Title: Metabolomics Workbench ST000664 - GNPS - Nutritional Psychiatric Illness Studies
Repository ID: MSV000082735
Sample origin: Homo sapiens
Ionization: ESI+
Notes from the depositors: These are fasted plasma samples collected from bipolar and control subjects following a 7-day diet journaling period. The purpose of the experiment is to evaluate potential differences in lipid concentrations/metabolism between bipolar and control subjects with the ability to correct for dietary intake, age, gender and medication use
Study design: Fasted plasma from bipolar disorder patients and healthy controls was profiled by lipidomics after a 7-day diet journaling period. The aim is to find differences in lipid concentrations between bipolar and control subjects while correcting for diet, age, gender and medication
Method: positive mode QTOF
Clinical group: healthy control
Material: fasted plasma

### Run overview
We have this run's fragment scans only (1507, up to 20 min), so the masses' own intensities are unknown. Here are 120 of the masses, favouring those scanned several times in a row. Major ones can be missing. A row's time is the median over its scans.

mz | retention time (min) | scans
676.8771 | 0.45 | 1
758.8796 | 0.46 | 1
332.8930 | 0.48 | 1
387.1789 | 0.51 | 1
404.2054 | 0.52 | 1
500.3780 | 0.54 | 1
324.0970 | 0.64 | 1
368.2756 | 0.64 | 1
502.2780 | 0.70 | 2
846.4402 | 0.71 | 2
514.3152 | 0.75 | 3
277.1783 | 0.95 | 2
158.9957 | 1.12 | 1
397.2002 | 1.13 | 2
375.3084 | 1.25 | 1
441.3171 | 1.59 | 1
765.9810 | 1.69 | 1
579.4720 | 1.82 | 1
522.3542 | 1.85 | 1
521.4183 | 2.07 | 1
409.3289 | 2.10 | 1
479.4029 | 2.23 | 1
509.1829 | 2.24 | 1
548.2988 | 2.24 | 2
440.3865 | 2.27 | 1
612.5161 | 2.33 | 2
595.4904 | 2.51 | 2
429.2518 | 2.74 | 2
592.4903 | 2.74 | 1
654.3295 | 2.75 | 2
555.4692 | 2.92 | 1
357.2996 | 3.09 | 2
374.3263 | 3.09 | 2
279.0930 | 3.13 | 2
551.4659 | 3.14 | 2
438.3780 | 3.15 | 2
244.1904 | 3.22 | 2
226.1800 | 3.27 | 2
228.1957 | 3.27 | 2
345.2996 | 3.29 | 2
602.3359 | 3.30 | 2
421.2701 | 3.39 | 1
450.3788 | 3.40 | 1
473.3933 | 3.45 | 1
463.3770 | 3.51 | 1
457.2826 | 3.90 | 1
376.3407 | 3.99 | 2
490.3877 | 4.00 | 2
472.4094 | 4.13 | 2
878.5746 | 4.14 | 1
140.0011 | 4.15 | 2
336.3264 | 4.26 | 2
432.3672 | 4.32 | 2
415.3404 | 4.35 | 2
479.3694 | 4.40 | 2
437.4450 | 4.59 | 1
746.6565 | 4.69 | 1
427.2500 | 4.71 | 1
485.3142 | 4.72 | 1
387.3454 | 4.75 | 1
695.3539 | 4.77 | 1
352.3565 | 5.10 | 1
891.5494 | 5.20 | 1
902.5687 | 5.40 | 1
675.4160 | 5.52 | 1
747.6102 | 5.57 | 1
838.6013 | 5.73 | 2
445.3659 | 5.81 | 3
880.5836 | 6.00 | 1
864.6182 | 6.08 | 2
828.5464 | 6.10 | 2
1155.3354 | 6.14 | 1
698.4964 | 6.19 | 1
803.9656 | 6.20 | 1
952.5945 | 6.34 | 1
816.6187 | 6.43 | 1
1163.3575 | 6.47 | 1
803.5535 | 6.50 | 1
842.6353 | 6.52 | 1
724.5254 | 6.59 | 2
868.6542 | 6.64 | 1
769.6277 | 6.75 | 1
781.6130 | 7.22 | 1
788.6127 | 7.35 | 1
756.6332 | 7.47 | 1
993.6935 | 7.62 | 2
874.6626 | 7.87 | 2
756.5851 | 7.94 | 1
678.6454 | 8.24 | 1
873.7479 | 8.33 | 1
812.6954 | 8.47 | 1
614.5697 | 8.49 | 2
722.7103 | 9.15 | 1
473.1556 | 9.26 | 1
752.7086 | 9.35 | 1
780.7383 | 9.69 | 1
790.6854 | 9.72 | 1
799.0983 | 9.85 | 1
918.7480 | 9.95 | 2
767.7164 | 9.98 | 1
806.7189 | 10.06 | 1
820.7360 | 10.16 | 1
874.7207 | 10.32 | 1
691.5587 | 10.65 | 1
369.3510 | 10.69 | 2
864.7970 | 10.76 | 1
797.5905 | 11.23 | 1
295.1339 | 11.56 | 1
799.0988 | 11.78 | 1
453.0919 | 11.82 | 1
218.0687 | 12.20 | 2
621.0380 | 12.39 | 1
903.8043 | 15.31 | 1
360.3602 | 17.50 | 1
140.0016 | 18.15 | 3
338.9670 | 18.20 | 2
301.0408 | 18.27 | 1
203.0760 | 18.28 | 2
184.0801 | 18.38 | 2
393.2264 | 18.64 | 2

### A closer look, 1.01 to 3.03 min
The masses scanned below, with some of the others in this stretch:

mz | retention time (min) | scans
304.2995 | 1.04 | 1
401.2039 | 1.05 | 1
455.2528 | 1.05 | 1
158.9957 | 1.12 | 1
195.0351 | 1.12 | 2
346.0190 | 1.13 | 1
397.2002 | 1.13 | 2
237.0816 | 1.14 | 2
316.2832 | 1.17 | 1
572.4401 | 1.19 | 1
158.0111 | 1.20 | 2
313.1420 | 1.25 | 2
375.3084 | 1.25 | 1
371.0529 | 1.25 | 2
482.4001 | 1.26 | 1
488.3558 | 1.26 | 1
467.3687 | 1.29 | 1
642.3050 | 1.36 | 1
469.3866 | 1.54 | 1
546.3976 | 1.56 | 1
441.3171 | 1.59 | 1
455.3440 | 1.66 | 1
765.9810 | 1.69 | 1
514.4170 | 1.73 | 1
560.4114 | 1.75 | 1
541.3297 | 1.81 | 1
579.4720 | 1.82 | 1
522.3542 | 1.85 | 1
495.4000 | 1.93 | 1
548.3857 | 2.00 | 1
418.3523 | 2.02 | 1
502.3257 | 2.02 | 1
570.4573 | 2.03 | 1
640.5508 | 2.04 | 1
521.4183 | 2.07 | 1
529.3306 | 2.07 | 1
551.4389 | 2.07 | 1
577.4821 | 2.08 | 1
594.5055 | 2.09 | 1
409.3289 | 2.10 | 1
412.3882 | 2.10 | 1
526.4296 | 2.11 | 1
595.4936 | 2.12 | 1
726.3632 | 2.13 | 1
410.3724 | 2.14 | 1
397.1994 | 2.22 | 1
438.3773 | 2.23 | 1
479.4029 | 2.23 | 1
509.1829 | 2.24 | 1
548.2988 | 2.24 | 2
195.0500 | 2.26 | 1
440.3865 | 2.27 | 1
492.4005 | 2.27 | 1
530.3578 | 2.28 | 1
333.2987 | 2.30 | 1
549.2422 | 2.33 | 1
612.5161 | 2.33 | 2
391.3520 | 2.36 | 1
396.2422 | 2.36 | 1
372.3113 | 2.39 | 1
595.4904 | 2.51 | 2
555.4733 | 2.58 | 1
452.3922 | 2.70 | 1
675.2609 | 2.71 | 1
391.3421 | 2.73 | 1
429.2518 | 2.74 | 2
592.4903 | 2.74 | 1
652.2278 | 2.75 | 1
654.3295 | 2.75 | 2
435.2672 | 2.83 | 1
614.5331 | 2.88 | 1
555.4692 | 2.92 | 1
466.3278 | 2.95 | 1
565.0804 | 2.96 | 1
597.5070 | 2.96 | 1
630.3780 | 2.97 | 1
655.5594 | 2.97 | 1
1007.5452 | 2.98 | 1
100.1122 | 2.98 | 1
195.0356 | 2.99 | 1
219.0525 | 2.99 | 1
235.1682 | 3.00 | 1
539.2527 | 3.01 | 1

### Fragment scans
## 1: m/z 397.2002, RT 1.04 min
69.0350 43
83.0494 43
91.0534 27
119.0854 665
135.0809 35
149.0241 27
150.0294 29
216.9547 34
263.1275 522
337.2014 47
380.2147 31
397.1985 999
Composition C24H29O5+; not identified further.
Possible structures for C24H30O6 [M+H-H2O]+ (probability): Dimethyldibenzylidene sorbitol, Cc1ccc(C2OC3COC(c4ccc(C)c(C)c4)OC3C(C(O)CO)O2)cc1C 21%; Cc1ccc(C)c(C2OC3COC(c4cc(C)ccc4C)OC3C(C(O)CO)O2)c1 4%; none of these 75%
Annotated peaks: 83.0494 C5H7O+; 91.0534 C7H7+; 119.0854 C9H11+; 135.0809 C9H11O+; 149.0241 C8H5O3+; 263.1275 C15H19O4+; 397.1985 C24H29O5+ precursor

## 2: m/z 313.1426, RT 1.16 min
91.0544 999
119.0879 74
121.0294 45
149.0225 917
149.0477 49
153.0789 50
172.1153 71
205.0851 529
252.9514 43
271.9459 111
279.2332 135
Likely Benzyl butyl phthalate, CCCCOC(=O)c1ccccc1C(=O)OCc1ccccc1 or a close isomer (C19H20O4, [M+H]+). Class: Benzene and substituted derivatives.
Possible structures for C19H20O4 [M+H]+ (probability): Benzyl butyl phthalate, CCCCOC(=O)c1ccccc1C(=O)OCc1ccccc1 45%; none of these 55%
Annotated peaks: 91.0544 C7H7+; 121.0294 C7H5O2+; 149.0225 C8H5O3+; 205.0851 C12H13O3+

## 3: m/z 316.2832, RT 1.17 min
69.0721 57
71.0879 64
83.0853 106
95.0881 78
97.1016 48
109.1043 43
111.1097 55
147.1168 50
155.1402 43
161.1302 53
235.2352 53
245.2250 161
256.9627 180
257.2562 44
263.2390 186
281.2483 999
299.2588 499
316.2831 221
Likely formula C18H34O3 ([M+NH4]+, ion C18H38NO3+). Class: Fatty Acyls.
Possible structures for C18H34O3 [M+NH4]+ (probability): 10-Oxooctadecanoic acid, CCCCCCCCC(=O)CCCCCCCCC(=O)O 19%; FA 18:1+1O, CCCCCCCCC1OC1CCCCCCCC(=O)O 13%; 9-Oxooctadecanoic acid, CCCCCCCCCC(=O)CCCCCCCC(=O)O 10%; 8-oxo-octadecanoic acid, CCCCCCCCCCC(=O)CCCCCCC(=O)O 3%; 12-Oxooctadecanoic acid, CCCCCCC(=O)CCCCCCCCCCC(=O)O 3%; none of these 52%
Annotated peaks: 83.0853 C6H11+; 97.1016 C7H13+; 147.1168 C11H15+; 245.2250 C18H29+; 263.2390 C18H31O+; 281.2483 C18H33O2+; 299.2588 C18H35O3+; 316.2831 C18H38NO3+ precursor

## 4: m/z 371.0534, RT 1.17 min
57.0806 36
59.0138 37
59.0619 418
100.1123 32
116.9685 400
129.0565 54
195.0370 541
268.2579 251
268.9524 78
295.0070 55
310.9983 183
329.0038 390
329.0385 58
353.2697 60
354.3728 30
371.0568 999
Likely metal adduct ion. This scan alone may not settle the call.

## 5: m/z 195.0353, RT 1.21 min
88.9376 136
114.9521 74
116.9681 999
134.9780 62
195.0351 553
Likely inorganic or metal-containing ion.

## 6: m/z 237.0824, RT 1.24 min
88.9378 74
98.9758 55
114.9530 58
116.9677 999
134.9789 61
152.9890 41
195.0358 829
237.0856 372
Likely inorganic or metal-containing ion.

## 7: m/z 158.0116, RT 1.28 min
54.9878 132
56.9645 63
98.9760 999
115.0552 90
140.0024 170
Likely inorganic or metal-containing ion.

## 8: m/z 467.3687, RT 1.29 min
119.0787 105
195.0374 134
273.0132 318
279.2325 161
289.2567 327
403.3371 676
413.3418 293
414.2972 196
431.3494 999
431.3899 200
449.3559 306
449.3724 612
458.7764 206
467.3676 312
Tentative composition C28H51O5+. This scan alone may not settle the call.

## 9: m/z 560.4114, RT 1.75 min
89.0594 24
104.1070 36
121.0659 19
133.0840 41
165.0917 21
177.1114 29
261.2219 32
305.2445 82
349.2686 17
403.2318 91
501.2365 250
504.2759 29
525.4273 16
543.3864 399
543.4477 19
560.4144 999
Likely formula C30H54O8 ([M+NH4]+, ion C30H58NO8+).
Possible structures for C30H54O8 [M+NH4]+ (probability): CCCCCCCCCCc1ccc(OCCOCCOCCOCCOCCOCCOCCO)cc1 (in silico) 11%; CCCCCCCC(C)(C)c1ccc(OCCOCCOCCOCCOCCOCCOCCO)cc1 (in silico) 4%; none of these 85%
Annotated peaks: 121.0659 C8H9O+; 165.0917 C10H13O2+; 261.2219 C18H29O+; 403.2318 C20H35O8+; 543.3864 C30H55O8+; 560.4144 C30H58NO8+ precursor

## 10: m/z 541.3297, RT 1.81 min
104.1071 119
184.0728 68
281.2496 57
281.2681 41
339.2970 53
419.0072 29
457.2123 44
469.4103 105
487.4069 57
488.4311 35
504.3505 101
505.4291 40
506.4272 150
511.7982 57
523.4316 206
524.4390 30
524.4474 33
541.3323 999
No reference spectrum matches. No confident formula. Low-mass fragments fit 104.1071 C5H14NO+. Commonly read as 104.1071 (choline), though other structures fit.

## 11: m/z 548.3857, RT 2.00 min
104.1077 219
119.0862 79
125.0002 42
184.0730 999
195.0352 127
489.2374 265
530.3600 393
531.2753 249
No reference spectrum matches. No confident formula. Low-mass fragments fit 119.0862 C9H11+, 104.1077 C5H14NO+. Commonly read as 104.1077 (choline), though other structures fit.

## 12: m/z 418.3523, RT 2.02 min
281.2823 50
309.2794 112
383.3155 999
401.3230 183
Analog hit: MG 16:0 | [M+NH4]+ | delta +70.0419 | +C4H6O. That gives C23H44O5 ([M+NH4]+). The scaffold is a hypothesis.
Annotated peaks: 309.2794 C20H37O2+; 383.3155 C23H43O4+

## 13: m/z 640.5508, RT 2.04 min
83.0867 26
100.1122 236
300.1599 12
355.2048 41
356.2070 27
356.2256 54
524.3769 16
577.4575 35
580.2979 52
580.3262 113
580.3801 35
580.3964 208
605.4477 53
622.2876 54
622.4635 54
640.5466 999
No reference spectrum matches. No confident formula. Low-mass fragments fit 100.1122 C6H14N+, 83.0867 C6H11+.

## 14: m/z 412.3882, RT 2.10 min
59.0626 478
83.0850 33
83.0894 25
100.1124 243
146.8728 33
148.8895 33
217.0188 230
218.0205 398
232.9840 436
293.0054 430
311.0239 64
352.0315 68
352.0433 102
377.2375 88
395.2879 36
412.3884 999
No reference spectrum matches. No confident formula. Low-mass fragments fit 100.1124 C6H14N+, 83.0850 C6H11+.

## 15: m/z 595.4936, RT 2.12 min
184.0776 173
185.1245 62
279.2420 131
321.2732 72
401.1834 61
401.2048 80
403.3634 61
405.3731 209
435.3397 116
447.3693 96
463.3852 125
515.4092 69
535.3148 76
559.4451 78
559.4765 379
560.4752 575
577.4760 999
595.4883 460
Tentative composition C36H67O6+. This scan alone may not settle the call.

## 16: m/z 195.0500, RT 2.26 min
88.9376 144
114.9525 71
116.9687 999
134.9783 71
Likely inorganic or metal-containing ion.

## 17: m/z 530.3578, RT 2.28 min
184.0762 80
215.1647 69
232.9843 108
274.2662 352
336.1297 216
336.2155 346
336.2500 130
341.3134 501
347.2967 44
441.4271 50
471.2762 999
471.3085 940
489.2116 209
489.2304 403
Tentative composition C28H53NO6P+.

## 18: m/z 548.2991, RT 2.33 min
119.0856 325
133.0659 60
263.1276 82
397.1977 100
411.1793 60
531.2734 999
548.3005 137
Likely formula C33H38O6 ([M+NH4]+, ion C33H42NO6+).
Annotated peaks: 119.0856 C9H11+; 133.0659 C9H9O+; 263.1276 C15H19O4+; 411.1793 C24H27O6+; 531.2734 C33H39O6+; 548.3005 C33H42NO6+ precursor

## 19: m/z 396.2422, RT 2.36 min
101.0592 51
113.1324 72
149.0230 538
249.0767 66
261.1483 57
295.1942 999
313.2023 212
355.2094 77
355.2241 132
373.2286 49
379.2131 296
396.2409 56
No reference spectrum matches. Candidate ion formulas, none certain: C18H38NO6S+, score 0.10. Low-mass fragments fit 113.1324 C8H17+.

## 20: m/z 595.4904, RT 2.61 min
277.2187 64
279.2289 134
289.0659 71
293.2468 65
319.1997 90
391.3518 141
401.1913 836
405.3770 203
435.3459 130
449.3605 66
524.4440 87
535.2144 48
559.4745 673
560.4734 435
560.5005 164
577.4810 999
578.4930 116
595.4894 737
Likely formula C36H66O6 ([M+H]+, ion C36H67O6+). This scan alone may not settle the call.
Possible structures for C36H66O6 [M+H]+ (probability): CCCCCCC(O)CC=CCCCCCCC(C(=O)O)C(=CCC(O)CCCCCC)CCCCCCCC(=O)O 4%; CCCCCCC(O)CC=CCCCCCCC(C(=O)O)C(=CCCCCCCCCO)CCCCCCCC(=O)O 3%; none of these 93%
Annotated peaks: 277.2187 C18H29O2+; 293.2468 C19H33O2+; 435.3459 C27H47O4+; 449.3605 C28H49O4+; 559.4745 C36H63O4+; 577.4810 C36H65O5+; 595.4894 C36H67O6+ precursor

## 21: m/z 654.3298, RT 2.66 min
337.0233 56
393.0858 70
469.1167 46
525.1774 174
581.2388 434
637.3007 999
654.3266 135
Tentatively CC(C)(C)c1ccc(OP2(=O)OCC3(CO2)COP(=O)(Oc2ccc(C(C)(C)C)cc2C(C)(C)C)OC3)c(C(C)(C)C)c1 (C33H50O8P2, [M+NH4]+).
Possible structures for C33H50O8P2 [M+NH4]+ (probability): CC(C)(C)c1ccc(OP2(=O)OCC3(CO2)COP(=O)(Oc2ccc(C(C)(C)C)cc2C(C)(C)C)OC3)c(C(C)(C)C)c1 63%; none of these 37%
Annotated peaks: 393.0858 C15H23O8P2+; 469.1167 C21H27O8P2+; 525.1774 C25H35O8P2+; 581.2388 C29H43O8P2+; 637.3007 C33H51O8P2+; 654.3266 C33H54NO8P2+ precursor

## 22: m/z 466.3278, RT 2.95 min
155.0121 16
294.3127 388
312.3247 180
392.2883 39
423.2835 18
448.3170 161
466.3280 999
Composition C23H49NO6P+; not identified further. This scan alone may not settle the call.

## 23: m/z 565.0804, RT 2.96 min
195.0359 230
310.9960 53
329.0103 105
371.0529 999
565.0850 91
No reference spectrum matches. Candidate ion formulas, none certain: C27H22N2O8PS+, score 0.11.

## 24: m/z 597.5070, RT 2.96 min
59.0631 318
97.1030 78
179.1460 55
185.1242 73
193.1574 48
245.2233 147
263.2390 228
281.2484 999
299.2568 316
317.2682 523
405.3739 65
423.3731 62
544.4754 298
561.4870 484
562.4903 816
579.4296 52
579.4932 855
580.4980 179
Tentative composition C36H69O6+.

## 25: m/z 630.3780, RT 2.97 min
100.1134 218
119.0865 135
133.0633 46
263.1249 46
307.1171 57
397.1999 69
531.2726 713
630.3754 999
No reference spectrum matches. No confident formula. Low-mass fragments fit 119.0865 C9H11+, 100.1134 C6H14N+.

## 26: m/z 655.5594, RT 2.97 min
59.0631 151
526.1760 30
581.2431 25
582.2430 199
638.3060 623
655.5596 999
Tentative composition C38H75N2O6+. This ion alone may not settle the call.

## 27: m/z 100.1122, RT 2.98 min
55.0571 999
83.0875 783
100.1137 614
Composition C6H14N+; not identified further. May be an in-source fragment.

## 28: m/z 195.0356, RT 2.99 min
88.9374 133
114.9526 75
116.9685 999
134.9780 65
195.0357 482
Likely inorganic or metal-containing ion.

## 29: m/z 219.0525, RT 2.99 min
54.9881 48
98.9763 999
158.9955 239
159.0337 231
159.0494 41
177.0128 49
Likely metal adduct ion.

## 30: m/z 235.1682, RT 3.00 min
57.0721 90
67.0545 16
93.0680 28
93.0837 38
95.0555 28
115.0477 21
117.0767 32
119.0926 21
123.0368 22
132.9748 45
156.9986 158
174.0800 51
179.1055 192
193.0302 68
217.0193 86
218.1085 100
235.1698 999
Likely formula C15H22O2 ([M+H]+, ion C15H23O2+).

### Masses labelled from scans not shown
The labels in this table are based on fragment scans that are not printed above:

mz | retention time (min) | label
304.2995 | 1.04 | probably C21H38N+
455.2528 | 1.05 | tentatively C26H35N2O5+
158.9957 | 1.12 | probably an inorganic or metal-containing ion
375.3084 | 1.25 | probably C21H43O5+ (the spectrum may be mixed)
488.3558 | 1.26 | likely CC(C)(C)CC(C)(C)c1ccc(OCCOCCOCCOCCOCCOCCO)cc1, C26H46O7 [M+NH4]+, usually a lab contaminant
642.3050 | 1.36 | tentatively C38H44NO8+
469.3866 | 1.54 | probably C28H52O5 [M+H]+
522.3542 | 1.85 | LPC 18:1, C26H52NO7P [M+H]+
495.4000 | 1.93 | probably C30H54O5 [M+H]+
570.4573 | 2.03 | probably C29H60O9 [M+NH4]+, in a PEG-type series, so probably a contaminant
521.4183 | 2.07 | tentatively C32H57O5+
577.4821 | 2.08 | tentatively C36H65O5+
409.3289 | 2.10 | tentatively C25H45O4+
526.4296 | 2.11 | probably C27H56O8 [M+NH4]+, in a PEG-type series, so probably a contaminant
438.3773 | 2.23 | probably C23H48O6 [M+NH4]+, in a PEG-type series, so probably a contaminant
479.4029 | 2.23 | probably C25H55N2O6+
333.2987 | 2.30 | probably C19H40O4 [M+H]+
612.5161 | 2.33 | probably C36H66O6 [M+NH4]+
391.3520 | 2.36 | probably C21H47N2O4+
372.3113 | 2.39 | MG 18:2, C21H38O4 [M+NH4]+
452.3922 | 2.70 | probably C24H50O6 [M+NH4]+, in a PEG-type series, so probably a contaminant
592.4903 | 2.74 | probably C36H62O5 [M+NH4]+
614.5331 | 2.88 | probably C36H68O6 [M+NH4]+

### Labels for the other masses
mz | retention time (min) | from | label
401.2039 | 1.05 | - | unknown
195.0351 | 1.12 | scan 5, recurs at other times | probably an inorganic or metal-containing ion (perhaps background, or a peak's tail)
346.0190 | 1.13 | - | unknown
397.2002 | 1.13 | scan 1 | C24H29O5+
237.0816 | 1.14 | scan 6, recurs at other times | probably an inorganic or metal-containing ion (perhaps background, or a peak's tail)
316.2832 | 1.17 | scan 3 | probably C18H34O3 [M+NH4]+
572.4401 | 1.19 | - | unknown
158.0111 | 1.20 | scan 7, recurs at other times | probably an inorganic or metal-containing ion (perhaps background, or a peak's tail)
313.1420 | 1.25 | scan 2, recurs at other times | likely Benzyl butyl phthalate or an isomer, C19H20O4 [M+H]+, usually a lab contaminant (perhaps background, or a peak's tail)
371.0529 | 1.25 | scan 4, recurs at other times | probably a metal adduct ion (perhaps background, or a peak's tail)
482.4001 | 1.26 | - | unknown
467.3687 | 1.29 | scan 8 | tentatively C28H51O5+
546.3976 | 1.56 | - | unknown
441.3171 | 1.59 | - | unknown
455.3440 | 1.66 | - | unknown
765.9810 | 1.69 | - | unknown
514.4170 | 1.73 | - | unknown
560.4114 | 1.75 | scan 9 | probably C30H54O8 [M+NH4]+
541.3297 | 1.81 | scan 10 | unknown
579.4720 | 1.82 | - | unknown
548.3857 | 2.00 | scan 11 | unknown
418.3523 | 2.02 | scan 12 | probably C23H44O5 [M+NH4]+
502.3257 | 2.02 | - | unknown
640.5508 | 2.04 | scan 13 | unknown
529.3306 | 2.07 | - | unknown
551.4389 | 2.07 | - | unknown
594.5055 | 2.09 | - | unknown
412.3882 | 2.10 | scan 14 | unknown
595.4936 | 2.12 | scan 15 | tentatively C36H67O6+
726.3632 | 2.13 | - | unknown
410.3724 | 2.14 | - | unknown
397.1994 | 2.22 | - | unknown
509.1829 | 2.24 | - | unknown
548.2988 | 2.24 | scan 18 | probably C33H38O6 [M+NH4]+
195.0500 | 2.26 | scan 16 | probably an inorganic or metal-containing ion
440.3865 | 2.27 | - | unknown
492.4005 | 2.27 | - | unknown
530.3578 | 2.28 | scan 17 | tentatively C28H53NO6P+
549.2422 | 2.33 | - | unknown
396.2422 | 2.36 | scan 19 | unknown
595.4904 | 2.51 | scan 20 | probably C36H66O6 [M+H]+
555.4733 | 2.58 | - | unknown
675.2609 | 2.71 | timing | probably [M+K]+ of the molecule that gives 654.3295 (C33H50O8P2), usually a lab contaminant
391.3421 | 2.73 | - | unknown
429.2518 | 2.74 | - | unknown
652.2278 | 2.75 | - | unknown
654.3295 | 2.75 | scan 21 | tentatively CC(C)(C)c1ccc(OP2(=O)OCC3(CO2)COP(=O)(Oc2ccc(C(C)(C)C)cc2C(C)(C)C)OC3)c(C(C)(C)C)c1, C33H50O8P2 [M+NH4]+, usually a lab contaminant
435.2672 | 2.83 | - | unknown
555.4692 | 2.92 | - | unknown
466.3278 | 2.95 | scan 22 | probably C23H49NO6P+
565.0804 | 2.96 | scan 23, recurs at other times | unknown (perhaps background, or a peak's tail)
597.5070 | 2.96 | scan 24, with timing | probably [M+H]+ of the molecule that gives 614.5331 (C36H68O6)
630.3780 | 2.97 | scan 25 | unknown
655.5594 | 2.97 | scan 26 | tentatively C38H75N2O6+
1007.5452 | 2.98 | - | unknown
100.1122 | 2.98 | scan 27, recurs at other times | probably C6H14N+ (perhaps background, or a peak's tail)
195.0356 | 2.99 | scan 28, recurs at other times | probably an inorganic or metal-containing ion (perhaps background, or a peak's tail)
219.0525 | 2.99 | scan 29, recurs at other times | probably a metal adduct ion (perhaps background, or a peak's tail)
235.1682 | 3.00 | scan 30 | probably C15H22O2 [M+H]+
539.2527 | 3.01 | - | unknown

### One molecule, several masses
- At 2.75 min, 2 masses probably come from one molecule, tentatively CC(C)(C)c1ccc(OP2(=O)OCC3(CO2)COP(=O)(Oc2ccc(C(C)(C)C)cc2C(C)(C)C)OC3)c(C(C)(C)C)c1 (C33H50O8P2), usually a lab contaminant: 654.3295 [M+NH4]+ and 675.2609 [M+K]+.
- At 2.88 min, 2 masses probably come from one molecule, C36H68O6: 614.5331 [M+NH4]+ and 597.5070 [M+H]+.